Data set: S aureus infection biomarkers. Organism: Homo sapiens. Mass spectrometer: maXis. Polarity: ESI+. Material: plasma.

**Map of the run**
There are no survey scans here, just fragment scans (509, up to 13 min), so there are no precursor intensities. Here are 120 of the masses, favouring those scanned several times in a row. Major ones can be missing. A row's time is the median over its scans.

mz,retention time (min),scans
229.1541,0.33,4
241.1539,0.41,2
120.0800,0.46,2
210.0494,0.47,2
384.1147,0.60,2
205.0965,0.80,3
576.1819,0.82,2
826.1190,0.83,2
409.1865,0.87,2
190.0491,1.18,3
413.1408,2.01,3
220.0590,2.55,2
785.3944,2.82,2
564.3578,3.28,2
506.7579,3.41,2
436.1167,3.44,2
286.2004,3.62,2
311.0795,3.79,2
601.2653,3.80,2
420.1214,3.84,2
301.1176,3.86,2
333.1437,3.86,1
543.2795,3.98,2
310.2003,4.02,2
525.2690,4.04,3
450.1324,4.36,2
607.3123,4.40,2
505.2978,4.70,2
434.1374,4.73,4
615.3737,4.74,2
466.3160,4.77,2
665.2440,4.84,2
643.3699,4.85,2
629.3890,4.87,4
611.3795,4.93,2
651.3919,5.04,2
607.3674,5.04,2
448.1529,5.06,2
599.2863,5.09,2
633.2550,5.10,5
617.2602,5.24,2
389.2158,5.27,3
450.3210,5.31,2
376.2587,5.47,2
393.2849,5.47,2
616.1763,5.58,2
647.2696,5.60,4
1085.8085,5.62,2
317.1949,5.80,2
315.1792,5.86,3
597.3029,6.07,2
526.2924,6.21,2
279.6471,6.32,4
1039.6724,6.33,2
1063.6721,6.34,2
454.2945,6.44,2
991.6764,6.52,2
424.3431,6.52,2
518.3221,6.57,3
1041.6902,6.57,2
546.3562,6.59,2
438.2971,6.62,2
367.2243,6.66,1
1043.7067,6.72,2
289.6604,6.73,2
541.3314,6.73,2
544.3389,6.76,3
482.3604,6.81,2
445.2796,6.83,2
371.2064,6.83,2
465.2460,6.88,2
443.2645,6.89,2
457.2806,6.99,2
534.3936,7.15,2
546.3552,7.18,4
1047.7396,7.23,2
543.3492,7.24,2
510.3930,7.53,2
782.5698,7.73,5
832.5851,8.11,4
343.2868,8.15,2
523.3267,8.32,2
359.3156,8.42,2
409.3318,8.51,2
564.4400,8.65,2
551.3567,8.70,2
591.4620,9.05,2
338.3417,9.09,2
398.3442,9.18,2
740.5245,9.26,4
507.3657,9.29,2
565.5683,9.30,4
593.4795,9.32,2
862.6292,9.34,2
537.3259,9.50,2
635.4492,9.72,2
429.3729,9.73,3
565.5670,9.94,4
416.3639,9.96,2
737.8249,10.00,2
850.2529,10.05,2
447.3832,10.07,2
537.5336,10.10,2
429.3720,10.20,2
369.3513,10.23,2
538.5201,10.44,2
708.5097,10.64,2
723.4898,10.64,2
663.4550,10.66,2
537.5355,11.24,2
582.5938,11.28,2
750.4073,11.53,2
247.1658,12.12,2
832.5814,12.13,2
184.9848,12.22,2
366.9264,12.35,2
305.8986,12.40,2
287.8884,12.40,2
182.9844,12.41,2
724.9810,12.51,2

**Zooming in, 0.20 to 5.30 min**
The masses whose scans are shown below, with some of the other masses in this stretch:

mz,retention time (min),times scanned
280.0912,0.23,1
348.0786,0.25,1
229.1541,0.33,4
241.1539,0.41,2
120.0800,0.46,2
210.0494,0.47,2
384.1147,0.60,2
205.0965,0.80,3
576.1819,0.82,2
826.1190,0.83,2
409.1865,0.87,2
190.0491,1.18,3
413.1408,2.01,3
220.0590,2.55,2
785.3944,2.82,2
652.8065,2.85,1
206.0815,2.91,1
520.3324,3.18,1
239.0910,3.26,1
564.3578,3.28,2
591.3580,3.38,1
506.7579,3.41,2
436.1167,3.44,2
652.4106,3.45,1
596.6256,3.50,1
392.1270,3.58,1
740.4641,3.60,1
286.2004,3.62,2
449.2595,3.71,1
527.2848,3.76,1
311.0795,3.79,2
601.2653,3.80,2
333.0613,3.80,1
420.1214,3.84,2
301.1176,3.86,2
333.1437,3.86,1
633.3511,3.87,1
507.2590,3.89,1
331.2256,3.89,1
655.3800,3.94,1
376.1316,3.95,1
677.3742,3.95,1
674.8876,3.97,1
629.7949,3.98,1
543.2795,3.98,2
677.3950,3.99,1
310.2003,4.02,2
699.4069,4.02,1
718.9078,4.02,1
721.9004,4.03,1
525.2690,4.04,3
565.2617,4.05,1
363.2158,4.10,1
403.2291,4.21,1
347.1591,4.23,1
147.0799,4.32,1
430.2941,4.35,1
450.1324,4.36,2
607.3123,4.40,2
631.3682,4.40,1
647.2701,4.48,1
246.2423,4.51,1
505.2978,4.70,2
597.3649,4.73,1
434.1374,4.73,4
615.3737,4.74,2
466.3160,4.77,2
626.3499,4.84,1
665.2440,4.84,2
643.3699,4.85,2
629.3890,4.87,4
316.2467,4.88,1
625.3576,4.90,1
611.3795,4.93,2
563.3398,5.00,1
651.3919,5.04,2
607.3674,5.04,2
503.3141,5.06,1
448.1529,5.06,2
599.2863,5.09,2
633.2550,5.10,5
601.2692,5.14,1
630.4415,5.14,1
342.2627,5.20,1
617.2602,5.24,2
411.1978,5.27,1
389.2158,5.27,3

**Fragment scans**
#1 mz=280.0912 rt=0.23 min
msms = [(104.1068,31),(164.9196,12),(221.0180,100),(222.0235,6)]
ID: Best structure, with high confidence: Glycero-3-phosphocholine, C[N+](C)(C)CCOP(=O)([O-])OCC(O)CO (C8H20NO6P, [M+Na]+).
Peak formulas, by exact mass: 104.1068 C5H14NO+ choline; 221.0180 C5H11NaO6P+ (*CCOP(=O)([O-])OCC(O)CO)
Ranked candidates for C8H20NO6P [M+Na]+: Glycero-3-phosphocholine, C[N+](C)(C)CCOP(=O)([O-])OCC(O)CO: 0.96; something else: 0.04

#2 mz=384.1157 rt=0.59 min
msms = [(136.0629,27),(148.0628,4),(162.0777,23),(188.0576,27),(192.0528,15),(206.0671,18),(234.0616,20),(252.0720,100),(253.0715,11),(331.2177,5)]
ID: C14H17N5O8, seen as [M+H]+. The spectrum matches S-N6-succinyladenosine, c1nc(NC(CC(=O)O)C(=O)O)c2ncn(C3OC(CO)C(O)C3O)c2n1 (MSI level 2). A positional isomer or stereoisomer could give the same spectrum.
Peak formulas, by exact mass: 162.0777 C7H8N5+; 252.0720 C9H10N5O4+ (*n1cnc2c(NC(CC(=O)O)C(=O)O)ncnc21)

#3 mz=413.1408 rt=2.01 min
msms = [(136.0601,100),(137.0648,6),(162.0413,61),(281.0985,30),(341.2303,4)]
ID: Level 3: C15H20N6O8 | [M+H]+ | N6-Threonylcarbamoyladenosine or isomer | n1cnc(NC(=O)NC(C(=O)O)C(C)O)c2ncn(C3OC(CO)C(O)C3O)c12.
Peak formulas, by exact mass: 162.0413 C6H4N5O+; 281.0985 C10H13N6O4+ (C5H8O4 lost)

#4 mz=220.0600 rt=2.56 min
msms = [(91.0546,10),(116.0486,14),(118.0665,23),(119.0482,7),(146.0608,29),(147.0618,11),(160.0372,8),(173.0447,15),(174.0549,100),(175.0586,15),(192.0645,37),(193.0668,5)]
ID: C11H10NO4+; most likely C11H9NO4 as [M+H]+. No structure assigned.
Peak formulas, by exact mass: 91.0546 C7H7+ (C4H3NO4 lost); 116.0486 C8H6N+ (C3H4O4 lost); 119.0482 C8H7O+ (C3H3NO3 lost); 146.0608 C9H8NO+ (C2H2O3 lost); 174.0549 C10H8NO2+ (CH2O2 lost); 192.0645 C10H10NO3+ (CO lost)
Ranked candidates for C11H9NO4 [M+H]+: 4-hydroxy-8-methoxyquinoline-2-carboxylic acid, COc1cccc2c(O)cc(C(=O)O)nc12: 0.40; 2-(8-hydroxy-4-oxo-1H-quinolin-2-yl)acetic acid, O=C(O)Cc1cc(=O)c2cccc(O)c2[nH]1: 0.04; something else: 0.56

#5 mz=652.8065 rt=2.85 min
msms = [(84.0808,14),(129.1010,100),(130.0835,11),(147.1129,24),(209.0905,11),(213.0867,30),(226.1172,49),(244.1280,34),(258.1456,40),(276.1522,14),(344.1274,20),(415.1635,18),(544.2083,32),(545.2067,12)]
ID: Fragments with one fitting formula: 84.0808 C5H10N+.

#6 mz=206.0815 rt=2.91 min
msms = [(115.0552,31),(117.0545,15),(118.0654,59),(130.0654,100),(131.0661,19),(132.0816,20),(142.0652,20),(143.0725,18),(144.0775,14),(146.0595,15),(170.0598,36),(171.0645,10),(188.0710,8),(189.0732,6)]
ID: Level 2: Indolelactic acid | C11H11NO3 | [M+H]+ | O=C(O)C(O)Cc1c[nH]c2ccccc12.
Peak formulas, by exact mass: 115.0552 C9H7+ (C2H5NO3 lost); 117.0545 C5H9O3+ (C6H3N lost); 118.0654 C8H8N+ (*c1c[nH]c2ccccc12); 130.0654 C9H8N+ indolylmethyl (quinolinium); 132.0816 C9H10N+ (*Cc1c[nH]c2ccccc12); 142.0652 C10H8N+ (CH2O2 + H2O lost); 146.0595 C9H8NO+ (C2H4O2 lost); 170.0598 C11H8NO+ (2 H2O lost); 188.0710 C11H10NO2+ (H2O lost)

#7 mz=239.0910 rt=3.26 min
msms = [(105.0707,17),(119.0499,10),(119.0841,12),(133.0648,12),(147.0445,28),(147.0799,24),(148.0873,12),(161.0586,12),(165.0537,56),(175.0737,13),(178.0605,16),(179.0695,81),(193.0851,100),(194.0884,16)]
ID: C12H15O5+; most likely C12H14O5 as [M+H]+. No structure assigned.
Peak formulas, by exact mass: 105.0707 C8H9+ (C4H6O5 lost); 119.0499 C8H7O+ (C4H8O4 lost); 119.0841 C9H11+ (C3H4O5 lost); 133.0648 C9H9O+ (C3H6O4 lost); 147.0445 C9H7O2+ (C3H8O3 lost); 147.0799 C10H11O+ (C2H4O4 lost); 161.0586 C10H9O2+ (C2H6O3 lost); 165.0537 C9H9O3+ (C3H6O2 lost); 175.0737 C11H11O2+ (CH2O2 + H2O lost); 179.0695 C10H11O3+ (C2H4O2 lost); 193.0851 C11H13O3+ (CH2O2 lost)

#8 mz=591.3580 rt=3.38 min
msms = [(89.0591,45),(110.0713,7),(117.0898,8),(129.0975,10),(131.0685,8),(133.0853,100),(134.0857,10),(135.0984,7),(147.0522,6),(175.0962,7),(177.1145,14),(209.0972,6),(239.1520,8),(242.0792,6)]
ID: [M+H]+ of C26H54O14. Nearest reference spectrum HO-PEG13-OH, C(COCCO)OCCOCCOCCOCCOCCOCCOCCOCCOCCOCCOCCO; the fit is partial, so an isomer is as likely.
Peak formulas, by exact mass: 89.0591 C4H9O2+; 117.0898 C6H13O2+; 131.0685 C6H11O3+; 133.0853 C6H13O3+; 175.0962 C8H15O4+

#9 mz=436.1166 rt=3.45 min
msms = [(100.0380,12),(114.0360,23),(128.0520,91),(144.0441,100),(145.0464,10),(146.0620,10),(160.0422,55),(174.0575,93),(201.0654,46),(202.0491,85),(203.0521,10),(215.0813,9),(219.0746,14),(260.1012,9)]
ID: C19H22N3O7S+; most likely C19H21N3O7S as [M+H]+. No structure assigned. Likely class: Carboxylic acids and derivatives.
Peak formulas, by exact mass: 100.0380 C4H6NO2+; 114.0360 C5H8NS+; 128.0520 C6H10NS+; 144.0441 C9H6NO+; 146.0620 C6H12NOS+; 160.0422 C6H10NO2S+; 174.0575 C7H12NO2S+; 201.0654 C11H9N2O2+; 215.0813 C12H11N2O2+; 219.0746 C11H11N2O3+; 260.1012 C13H14N3O3+ (C6H8O4S lost)
Ranked candidates for C19H21N3O7S [M+H]+: CC1(C)SC(C(NC(=O)c2c(-c3ccccc3)noc2CO)C(=O)O)NC1C(=O)O (in silico): 0.12; CC1(C)SC(C(NC(=O)c2c(CC(=O)O)[nH]c3ccccc23)C(=O)O)NC1C(=O)O (in silico): 0.07; something else: 0.81

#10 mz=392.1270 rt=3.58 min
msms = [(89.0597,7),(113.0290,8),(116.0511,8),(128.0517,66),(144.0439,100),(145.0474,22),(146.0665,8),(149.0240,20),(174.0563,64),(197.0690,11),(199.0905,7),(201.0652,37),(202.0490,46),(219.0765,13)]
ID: C18H22N3O5S+; most likely C18H21N3O5S as [M+H]+. No structure assigned.
Peak formulas, by exact mass: 116.0511 C5H10NS+; 128.0517 C6H10NS+; 144.0439 C9H6NO+; 149.0240 C8H5O3+; 174.0563 C7H12NO2S+; 197.0690 C12H9N2O+ (C6H13NO4S lost); 199.0905 C9H15N2OS+ (C9H7NO4 lost); 201.0652 C11H9N2O2+ (C7H13NO3S lost); 219.0765 C11H11N2O3+ (C7H11NO2S lost)
Ranked candidates for C18H21N3O5S [M+H]+: CC1(C)SC(CNC(=O)c2c(-c3ccccc3)noc2CO)NC1C(=O)O (in silico): 0.21; something else: 0.79

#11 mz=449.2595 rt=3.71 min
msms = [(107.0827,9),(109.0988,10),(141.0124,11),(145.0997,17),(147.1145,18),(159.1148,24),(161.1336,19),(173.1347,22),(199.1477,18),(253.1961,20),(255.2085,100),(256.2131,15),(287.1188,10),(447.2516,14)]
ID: Not annotated.

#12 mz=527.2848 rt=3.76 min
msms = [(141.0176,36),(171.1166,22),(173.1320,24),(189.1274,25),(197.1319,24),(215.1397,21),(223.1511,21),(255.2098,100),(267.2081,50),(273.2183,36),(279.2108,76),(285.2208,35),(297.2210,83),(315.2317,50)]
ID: C27H43O10+; most likely C27H42O10 as [M+H]+. No structure assigned.
Peak formulas, by exact mass: 141.0176 C6H5O4+; 171.1166 C13H15+; 173.1320 C13H17+; 189.1274 C13H17O+; 197.1319 C15H17+; 255.2098 C19H27+; 267.2081 C20H27+; 273.2183 C19H29O+; 279.2108 C21H27+; 285.2208 C20H29O+; 297.2210 C21H29O+; 315.2317 C21H31O2+

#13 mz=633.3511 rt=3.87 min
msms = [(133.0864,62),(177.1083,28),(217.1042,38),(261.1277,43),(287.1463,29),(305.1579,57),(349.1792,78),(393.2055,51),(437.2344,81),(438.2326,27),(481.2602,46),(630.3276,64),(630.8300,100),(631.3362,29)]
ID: No confident match or formula.

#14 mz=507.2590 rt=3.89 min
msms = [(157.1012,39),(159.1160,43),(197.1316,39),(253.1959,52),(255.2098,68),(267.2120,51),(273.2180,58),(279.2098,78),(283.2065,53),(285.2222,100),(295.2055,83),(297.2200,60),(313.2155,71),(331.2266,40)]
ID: Best ion formula, uncertain: C27H39O9+.
Peak formulas, by exact mass: 157.1012 C12H13+; 159.1160 C12H15+; 197.1316 C15H17+; 253.1959 C19H25+; 255.2098 C19H27+; 267.2120 C20H27+; 279.2098 C21H27+; 283.2065 C20H27O+; 285.2222 C20H29O+; 295.2055 C21H27O+; 297.2200 C21H29O+; 313.2155 C21H29O2+ (C6H10O7 lost); 331.2266 C21H31O3+ (C6H8O6 lost)

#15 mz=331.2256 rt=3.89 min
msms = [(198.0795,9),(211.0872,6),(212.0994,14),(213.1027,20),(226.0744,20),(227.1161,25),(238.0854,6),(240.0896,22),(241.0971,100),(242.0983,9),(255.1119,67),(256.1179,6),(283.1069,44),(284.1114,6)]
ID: Best ion formula, uncertain: C21H31O3+. This scan alone may not settle the call. Some main peaks are unassigned, so the spectrum may be mixed.

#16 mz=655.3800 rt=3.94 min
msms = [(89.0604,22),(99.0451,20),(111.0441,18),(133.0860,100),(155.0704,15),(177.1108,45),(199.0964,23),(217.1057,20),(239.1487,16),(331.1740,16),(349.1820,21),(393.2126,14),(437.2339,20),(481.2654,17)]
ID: Fragments with one fitting formula: 99.0451 C5H7O2+, 89.0604 C4H9O2+.

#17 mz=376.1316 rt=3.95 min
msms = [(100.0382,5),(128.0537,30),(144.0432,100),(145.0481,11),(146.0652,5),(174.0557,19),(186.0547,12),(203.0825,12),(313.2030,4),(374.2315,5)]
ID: Tentatively Cc1onc(-c2ccccc2)c1C(=O)NCC1NC(C(=O)O)C(C)(C)S1 (C18H21N3O4S, [M+H]+).
Peak formulas, by exact mass: 100.0382 C4H6NO2+; 128.0537 C6H10NS+; 144.0432 C9H6NO+; 174.0557 C10H8NO2+
Ranked candidates for C18H21N3O4S [M+H]+: Cc1onc(-c2ccccc2)c1C(=O)NCC1NC(C(=O)O)C(C)(C)S1: 0.66; something else: 0.34

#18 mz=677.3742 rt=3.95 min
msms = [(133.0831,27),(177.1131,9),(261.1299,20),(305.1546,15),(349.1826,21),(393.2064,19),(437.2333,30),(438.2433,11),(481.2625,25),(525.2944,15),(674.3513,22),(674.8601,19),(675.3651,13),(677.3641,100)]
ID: Unknown.

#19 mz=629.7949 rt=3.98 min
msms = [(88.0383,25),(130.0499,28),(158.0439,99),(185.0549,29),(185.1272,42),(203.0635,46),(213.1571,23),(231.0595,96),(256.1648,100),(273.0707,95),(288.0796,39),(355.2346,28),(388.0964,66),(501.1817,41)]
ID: Fragments with one fitting formula: 130.0499 C5H8NO3+, 88.0383 C3H6NO2+.

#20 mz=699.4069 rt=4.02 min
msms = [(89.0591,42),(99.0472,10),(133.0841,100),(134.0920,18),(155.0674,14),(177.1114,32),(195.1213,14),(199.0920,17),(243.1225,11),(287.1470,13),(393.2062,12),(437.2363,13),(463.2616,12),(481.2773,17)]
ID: Best ion formula, uncertain: C40H59O10+. The call may need more than this one scan.
Peak formulas, by exact mass: 195.1213 C8H19O5+; 243.1225 C12H19O5+; 287.1470 C14H23O6+; 393.2062 C25H29O4+; 437.2363 C20H37O10+; 481.2773 C26H41O8+

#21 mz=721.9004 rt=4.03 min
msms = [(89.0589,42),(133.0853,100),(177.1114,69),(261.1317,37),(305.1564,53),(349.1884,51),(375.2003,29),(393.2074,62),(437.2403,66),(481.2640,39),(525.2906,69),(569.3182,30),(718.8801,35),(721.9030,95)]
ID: Fragments with one fitting formula: 89.0589 C4H9O2+.

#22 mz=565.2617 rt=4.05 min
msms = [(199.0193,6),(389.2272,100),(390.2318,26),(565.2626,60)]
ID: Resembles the [M+Na]+ spectrum of Cholic acid glucuronide (CC(CCC(=O)O)C1CCC2C3C(O)CC4CC(OC5OC(C(=O)O)C(O)C(O)C5O)CCC4(C)C3CC(O)C12C, m/z 607.3089); the precursor differs by -C3H6. Ion C27H42NaO11+, neutral C27H42O11. The link is tentative.
Peak formulas, by exact mass: 199.0193 C6H8NaO6+; 389.2272 C21H34NaO5+ (C6H8O6 lost); 565.2626 C27H42NaO11+ (precursor)

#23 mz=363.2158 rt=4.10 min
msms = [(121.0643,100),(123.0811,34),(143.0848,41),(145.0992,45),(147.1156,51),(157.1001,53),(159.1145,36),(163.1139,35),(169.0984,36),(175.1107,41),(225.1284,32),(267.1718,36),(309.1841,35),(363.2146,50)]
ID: [M+H]+ of C21H30O5. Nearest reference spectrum Hydrocortisone, C1CC(=O)C=C2CCC3C(C(O)CC4(C)C3CCC4(O)C(=O)CO)C12C; the fit is partial, so an isomer is as likely.
Peak formulas, by exact mass: 121.0643 C8H9O+; 123.0811 C8H11O+; 143.0848 C11H11+; 147.1156 C11H15+; 157.1001 C12H13+; 175.1107 C12H15O+ (C9H16O4 lost); 267.1718 C19H23O+; 309.1841 C21H25O2+ (3 H2O lost); 363.2146 C21H31O5+ (precursor)

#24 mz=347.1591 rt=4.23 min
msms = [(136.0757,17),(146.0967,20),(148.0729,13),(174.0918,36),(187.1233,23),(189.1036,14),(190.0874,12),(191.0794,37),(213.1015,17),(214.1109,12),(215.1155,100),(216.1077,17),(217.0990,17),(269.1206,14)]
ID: Ion formula C18H23N2O5+; adduct and structure open.
Peak formulas, by exact mass: 136.0757 C8H10NO+; 146.0967 C10H12N+; 174.0918 C11H12NO+ (C7H11NO4 lost); 187.1233 C12H15N2+ (C6H8O5 lost); 190.0874 C11H12NO2+ (C7H11NO3 lost); 191.0794 C10H11N2O2+ (C8H12O3 lost); 213.1015 C13H13N2O+ (C5H10O4 lost); 217.0990 C17H13+

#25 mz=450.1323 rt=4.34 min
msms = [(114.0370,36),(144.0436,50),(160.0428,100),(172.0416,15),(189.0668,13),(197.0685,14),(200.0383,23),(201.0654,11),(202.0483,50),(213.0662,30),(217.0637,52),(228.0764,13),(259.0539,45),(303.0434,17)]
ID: C20H24N3O7S+; most likely C20H23N3O7S as [M+H]+. No structure assigned.
Peak formulas, by exact mass: 114.0370 C5H8NS+; 144.0436 C9H6NO+; 160.0428 C6H10NO2S+; 172.0416 C7H10NO2S+; 189.0668 C10H9N2O2+; 200.0383 C8H10NO3S+; 201.0654 C11H9N2O2+; 213.0662 C12H9N2O2+; 228.0764 C12H10N3O2+; 303.0434 C14H11N2O4S+ (C6H13NO3 lost)
Ranked candidates for C20H23N3O7S [M+H]+: COC(=O)C(NC(=O)c1c(-c2ccccc2)noc1CO)C1NC(C(=O)O)C(C)(C)S1 (in silico): 0.15; something else: 0.85

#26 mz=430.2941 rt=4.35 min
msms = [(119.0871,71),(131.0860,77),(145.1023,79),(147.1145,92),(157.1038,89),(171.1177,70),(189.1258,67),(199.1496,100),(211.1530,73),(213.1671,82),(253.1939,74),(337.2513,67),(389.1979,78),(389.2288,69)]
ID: Best ion formula, uncertain: C26H40NO4+. Some main peaks are unassigned, so the spectrum may be mixed.

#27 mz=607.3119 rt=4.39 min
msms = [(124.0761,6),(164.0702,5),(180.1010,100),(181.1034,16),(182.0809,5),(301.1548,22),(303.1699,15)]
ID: Best ion formula, uncertain: C33H43N4O7+.
Peak formulas, by exact mass: 124.0761 C7H10NO+; 164.0702 C9H10NO2+; 180.1010 C10H14NO2+; 182.0809 C9H12NO3+; 301.1548 C17H21N2O3+; 303.1699 C17H23N2O3+

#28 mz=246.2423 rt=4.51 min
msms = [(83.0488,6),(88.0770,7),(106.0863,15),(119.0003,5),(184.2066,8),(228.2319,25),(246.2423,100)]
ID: Ion formula C14H32NO2+; adduct and structure open.
Peak formulas, by exact mass: 83.0488 C5H7O+; 184.2066 C12H26N+ (C2H6O2 lost); 228.2319 C14H30NO+ (H2O lost); 246.2423 C14H32NO2+ (precursor)

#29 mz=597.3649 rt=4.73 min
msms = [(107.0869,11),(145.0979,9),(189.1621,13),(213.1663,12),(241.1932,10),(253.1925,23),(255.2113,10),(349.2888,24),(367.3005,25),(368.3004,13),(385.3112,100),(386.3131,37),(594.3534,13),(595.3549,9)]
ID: Ion formula C32H53O10+; adduct and structure open. Likely class: Steroids and steroid derivatives.
Peak formulas, by exact mass: 189.1621 C14H21+; 241.1932 C18H25+; 253.1925 C19H25+; 255.2113 C19H27+; 367.3005 C26H39O+; 385.3112 C26H41O2+

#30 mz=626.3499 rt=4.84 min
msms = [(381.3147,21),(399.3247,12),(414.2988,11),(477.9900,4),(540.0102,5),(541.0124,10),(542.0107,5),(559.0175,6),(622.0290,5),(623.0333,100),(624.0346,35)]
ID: Best ion formula, uncertain: C32H52NO11+. Some main peaks are unassigned, so the spectrum may be mixed.

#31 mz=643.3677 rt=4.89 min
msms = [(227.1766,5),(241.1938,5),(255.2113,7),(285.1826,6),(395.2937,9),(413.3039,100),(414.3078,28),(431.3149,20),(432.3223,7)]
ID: C33H55O12+; most likely C33H54O12 as [M+H]+. No structure assigned.
Peak formulas, by exact mass: 241.1938 C18H25+; 255.2113 C19H27+; 285.1826 C19H25O2+; 413.3039 C27H41O3+; 431.3149 C27H43O4+

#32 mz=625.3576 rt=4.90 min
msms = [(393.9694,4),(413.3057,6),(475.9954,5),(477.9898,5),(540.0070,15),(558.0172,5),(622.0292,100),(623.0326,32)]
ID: Ion formula C33H53O11+; adduct and structure open. Another ion of the same compound would help confirm this. Some main peaks are unassigned, so the spectrum may be mixed.

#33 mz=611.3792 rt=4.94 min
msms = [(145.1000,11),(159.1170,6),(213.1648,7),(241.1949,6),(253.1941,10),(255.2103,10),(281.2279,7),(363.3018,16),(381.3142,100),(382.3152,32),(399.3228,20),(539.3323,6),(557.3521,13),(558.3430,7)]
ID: Ion formula C33H55O10+; adduct and structure open.
Peak formulas, by exact mass: 145.1000 C11H13+; 159.1170 C12H15+; 213.1648 C16H21+; 241.1949 C18H25+; 253.1941 C19H25+; 255.2103 C19H27+; 281.2279 C21H29+; 381.3142 C27H41O+; 399.3228 C27H43O2+; 539.3323 C33H47O6+

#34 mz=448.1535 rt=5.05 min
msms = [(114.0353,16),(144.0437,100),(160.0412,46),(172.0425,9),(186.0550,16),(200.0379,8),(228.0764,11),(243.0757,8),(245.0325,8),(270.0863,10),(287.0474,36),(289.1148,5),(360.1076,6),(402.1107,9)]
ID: C21H26N3O6S+; most likely C21H25N3O6S as [M+H]+. No structure assigned.
Peak formulas, by exact mass: 144.0437 C9H6NO+; 160.0412 C6H10NO2S+; 172.0425 C7H10NO2S+; 200.0379 C8H10NO3S+; 228.0764 C12H10N3O2+; 243.0757 C13H11N2O3+; 270.0863 C14H12N3O3+ (C7H14O3S lost); 287.0474 C14H11N2O3S+ (C7H15NO3 lost); 402.1107 C19H20N3O5S+ (C2H6O lost)
Ranked candidates for C21H25N3O6S [M+H]+: CCOC(=O)C(NC(=O)c1c(-c2ccccc2)noc1C)C1NC(C(=O)O)C(C)(C)S1 (in silico): 0.23; something else: 0.77

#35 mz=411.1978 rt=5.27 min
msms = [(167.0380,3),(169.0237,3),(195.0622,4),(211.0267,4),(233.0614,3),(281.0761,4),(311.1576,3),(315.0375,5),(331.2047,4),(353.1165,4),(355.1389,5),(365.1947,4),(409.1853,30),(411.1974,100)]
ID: Formula candidates: C17H35N2O5S2+ 0.17.

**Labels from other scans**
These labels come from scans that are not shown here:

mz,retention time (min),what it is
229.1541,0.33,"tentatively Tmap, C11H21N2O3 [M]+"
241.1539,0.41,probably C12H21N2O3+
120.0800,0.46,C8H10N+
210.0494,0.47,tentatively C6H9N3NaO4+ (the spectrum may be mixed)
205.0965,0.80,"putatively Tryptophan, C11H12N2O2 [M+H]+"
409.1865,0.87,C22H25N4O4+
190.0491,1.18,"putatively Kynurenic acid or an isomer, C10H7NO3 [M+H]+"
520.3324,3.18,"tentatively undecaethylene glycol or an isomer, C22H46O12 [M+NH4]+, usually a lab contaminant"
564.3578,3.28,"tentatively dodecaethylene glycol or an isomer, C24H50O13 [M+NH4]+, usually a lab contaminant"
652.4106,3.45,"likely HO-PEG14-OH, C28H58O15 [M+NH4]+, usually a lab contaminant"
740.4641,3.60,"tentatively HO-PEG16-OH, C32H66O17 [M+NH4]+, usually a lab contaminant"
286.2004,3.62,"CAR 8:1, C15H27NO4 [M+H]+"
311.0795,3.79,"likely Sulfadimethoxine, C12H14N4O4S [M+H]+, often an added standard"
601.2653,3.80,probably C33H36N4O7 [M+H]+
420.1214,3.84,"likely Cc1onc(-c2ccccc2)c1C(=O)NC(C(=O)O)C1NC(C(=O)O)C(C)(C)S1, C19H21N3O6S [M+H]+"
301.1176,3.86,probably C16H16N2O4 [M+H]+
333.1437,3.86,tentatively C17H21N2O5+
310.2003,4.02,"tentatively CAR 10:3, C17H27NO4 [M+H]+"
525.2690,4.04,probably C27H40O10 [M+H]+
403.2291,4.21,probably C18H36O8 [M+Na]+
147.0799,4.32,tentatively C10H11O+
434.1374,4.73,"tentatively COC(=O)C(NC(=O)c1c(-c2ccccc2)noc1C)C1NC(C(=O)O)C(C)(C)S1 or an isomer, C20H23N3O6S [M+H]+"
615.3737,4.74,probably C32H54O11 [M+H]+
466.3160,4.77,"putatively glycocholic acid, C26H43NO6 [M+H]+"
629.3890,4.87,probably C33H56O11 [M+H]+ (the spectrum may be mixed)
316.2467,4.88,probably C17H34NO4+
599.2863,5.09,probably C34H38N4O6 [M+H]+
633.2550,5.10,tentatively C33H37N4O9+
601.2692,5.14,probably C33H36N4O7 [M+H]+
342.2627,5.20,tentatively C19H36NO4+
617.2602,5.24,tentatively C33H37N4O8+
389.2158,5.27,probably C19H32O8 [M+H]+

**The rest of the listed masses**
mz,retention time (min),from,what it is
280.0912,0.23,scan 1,"Glycero-3-phosphocholine, C8H20NO6P [M+Na]+"
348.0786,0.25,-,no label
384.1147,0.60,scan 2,"putatively S-N6-succinyladenosine, C14H17N5O8 [M+H]+"
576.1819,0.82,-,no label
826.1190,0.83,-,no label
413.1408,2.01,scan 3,"tentatively N6-Threonylcarbamoyladenosine or an isomer, C15H20N6O8 [M+H]+"
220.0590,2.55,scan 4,probably C11H9NO4 [M+H]+
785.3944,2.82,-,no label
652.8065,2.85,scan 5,no label
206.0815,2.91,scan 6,"putatively Indolelactic acid, C11H11NO3 [M+H]+"
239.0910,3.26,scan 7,probably C12H14O5 [M+H]+
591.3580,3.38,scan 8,"tentatively HO-PEG13-OH or an isomer, C26H54O14 [M+H]+, usually a lab contaminant"
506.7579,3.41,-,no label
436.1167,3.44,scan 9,probably C19H21N3O7S [M+H]+
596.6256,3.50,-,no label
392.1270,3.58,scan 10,probably C18H21N3O5S [M+H]+
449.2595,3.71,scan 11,no label
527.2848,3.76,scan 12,probably C27H42O10 [M+H]+
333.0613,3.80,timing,"probably [M+Na]+ of the molecule that gives 311.0795 (likely Sulfadimethoxine), often an added standard"
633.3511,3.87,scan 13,no label
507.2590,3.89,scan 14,tentatively C27H39O9+
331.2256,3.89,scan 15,tentatively C21H31O3+ (the spectrum may be mixed)
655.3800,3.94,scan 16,no label
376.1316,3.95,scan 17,"tentatively Cc1onc(-c2ccccc2)c1C(=O)NCC1NC(C(=O)O)C(C)(C)S1, C18H21N3O4S [M+H]+"
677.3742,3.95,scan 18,no label
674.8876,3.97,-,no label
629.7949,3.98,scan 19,no label
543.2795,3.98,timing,probably [M+H]+ of the molecule that gives 565.2617 (C27H42O11)
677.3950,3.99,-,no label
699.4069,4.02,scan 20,tentatively C40H59O10+
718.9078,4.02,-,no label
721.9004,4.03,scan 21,no label
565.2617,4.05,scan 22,probably C27H42O11 [M+Na]+
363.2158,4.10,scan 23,"tentatively Hydrocortisone or an isomer, C21H30O5 [M+H]+"
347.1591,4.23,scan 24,C18H23N2O5+
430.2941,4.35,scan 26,tentatively C26H40NO4+ (the spectrum may be mixed)
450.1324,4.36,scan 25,probably C20H23N3O7S [M+H]+
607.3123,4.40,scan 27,tentatively C33H43N4O7+
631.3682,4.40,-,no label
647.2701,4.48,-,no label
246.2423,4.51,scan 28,C14H32NO2+
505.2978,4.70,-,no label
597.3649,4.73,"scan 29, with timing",probably [M+H-H2O]+ of the molecule that gives 615.3737 (C32H54O11)
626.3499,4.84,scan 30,tentatively C32H52NO11+ (the spectrum may be mixed)
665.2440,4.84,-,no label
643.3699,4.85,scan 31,probably C33H54O12 [M+H]+
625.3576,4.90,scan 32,probably C33H53O11+ (the spectrum may be mixed)
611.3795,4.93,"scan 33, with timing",probably [M+H-H2O]+ of the molecule that gives 629.3890 (C33H56O11)
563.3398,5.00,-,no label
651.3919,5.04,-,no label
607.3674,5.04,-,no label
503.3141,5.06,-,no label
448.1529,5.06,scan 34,probably C21H25N3O6S [M+H]+
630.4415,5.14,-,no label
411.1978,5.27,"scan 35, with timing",probably [M+Na]+ of the molecule that gives 389.2158 (C19H32O8)

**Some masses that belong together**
- At 3.79 min, 2 masses probably come from one molecule, likely Sulfadimethoxine (C12H14N4O4S), often an added standard: 311.0795 [M+H]+ and 333.0613 [M+Na]+.
- At 4.05 min, 2 masses probably come from one molecule, C27H42O11: 565.2617 [M+Na]+ and 543.2795 [M+H]+.
- At 4.74 min, 2 masses probably come from one molecule, C32H54O11: 615.3737 [M+H]+ and 597.3649 [M+H-H2O]+.
- At 4.87 min, 2 masses probably come from one molecule, C33H56O11: 629.3890 [M+H]+ and 611.3795 [M+H-H2O]+.
- At 5.27 min, 2 masses probably come from one molecule, C19H32O8: 389.2158 [M+H]+ and 411.1978 [M+Na]+.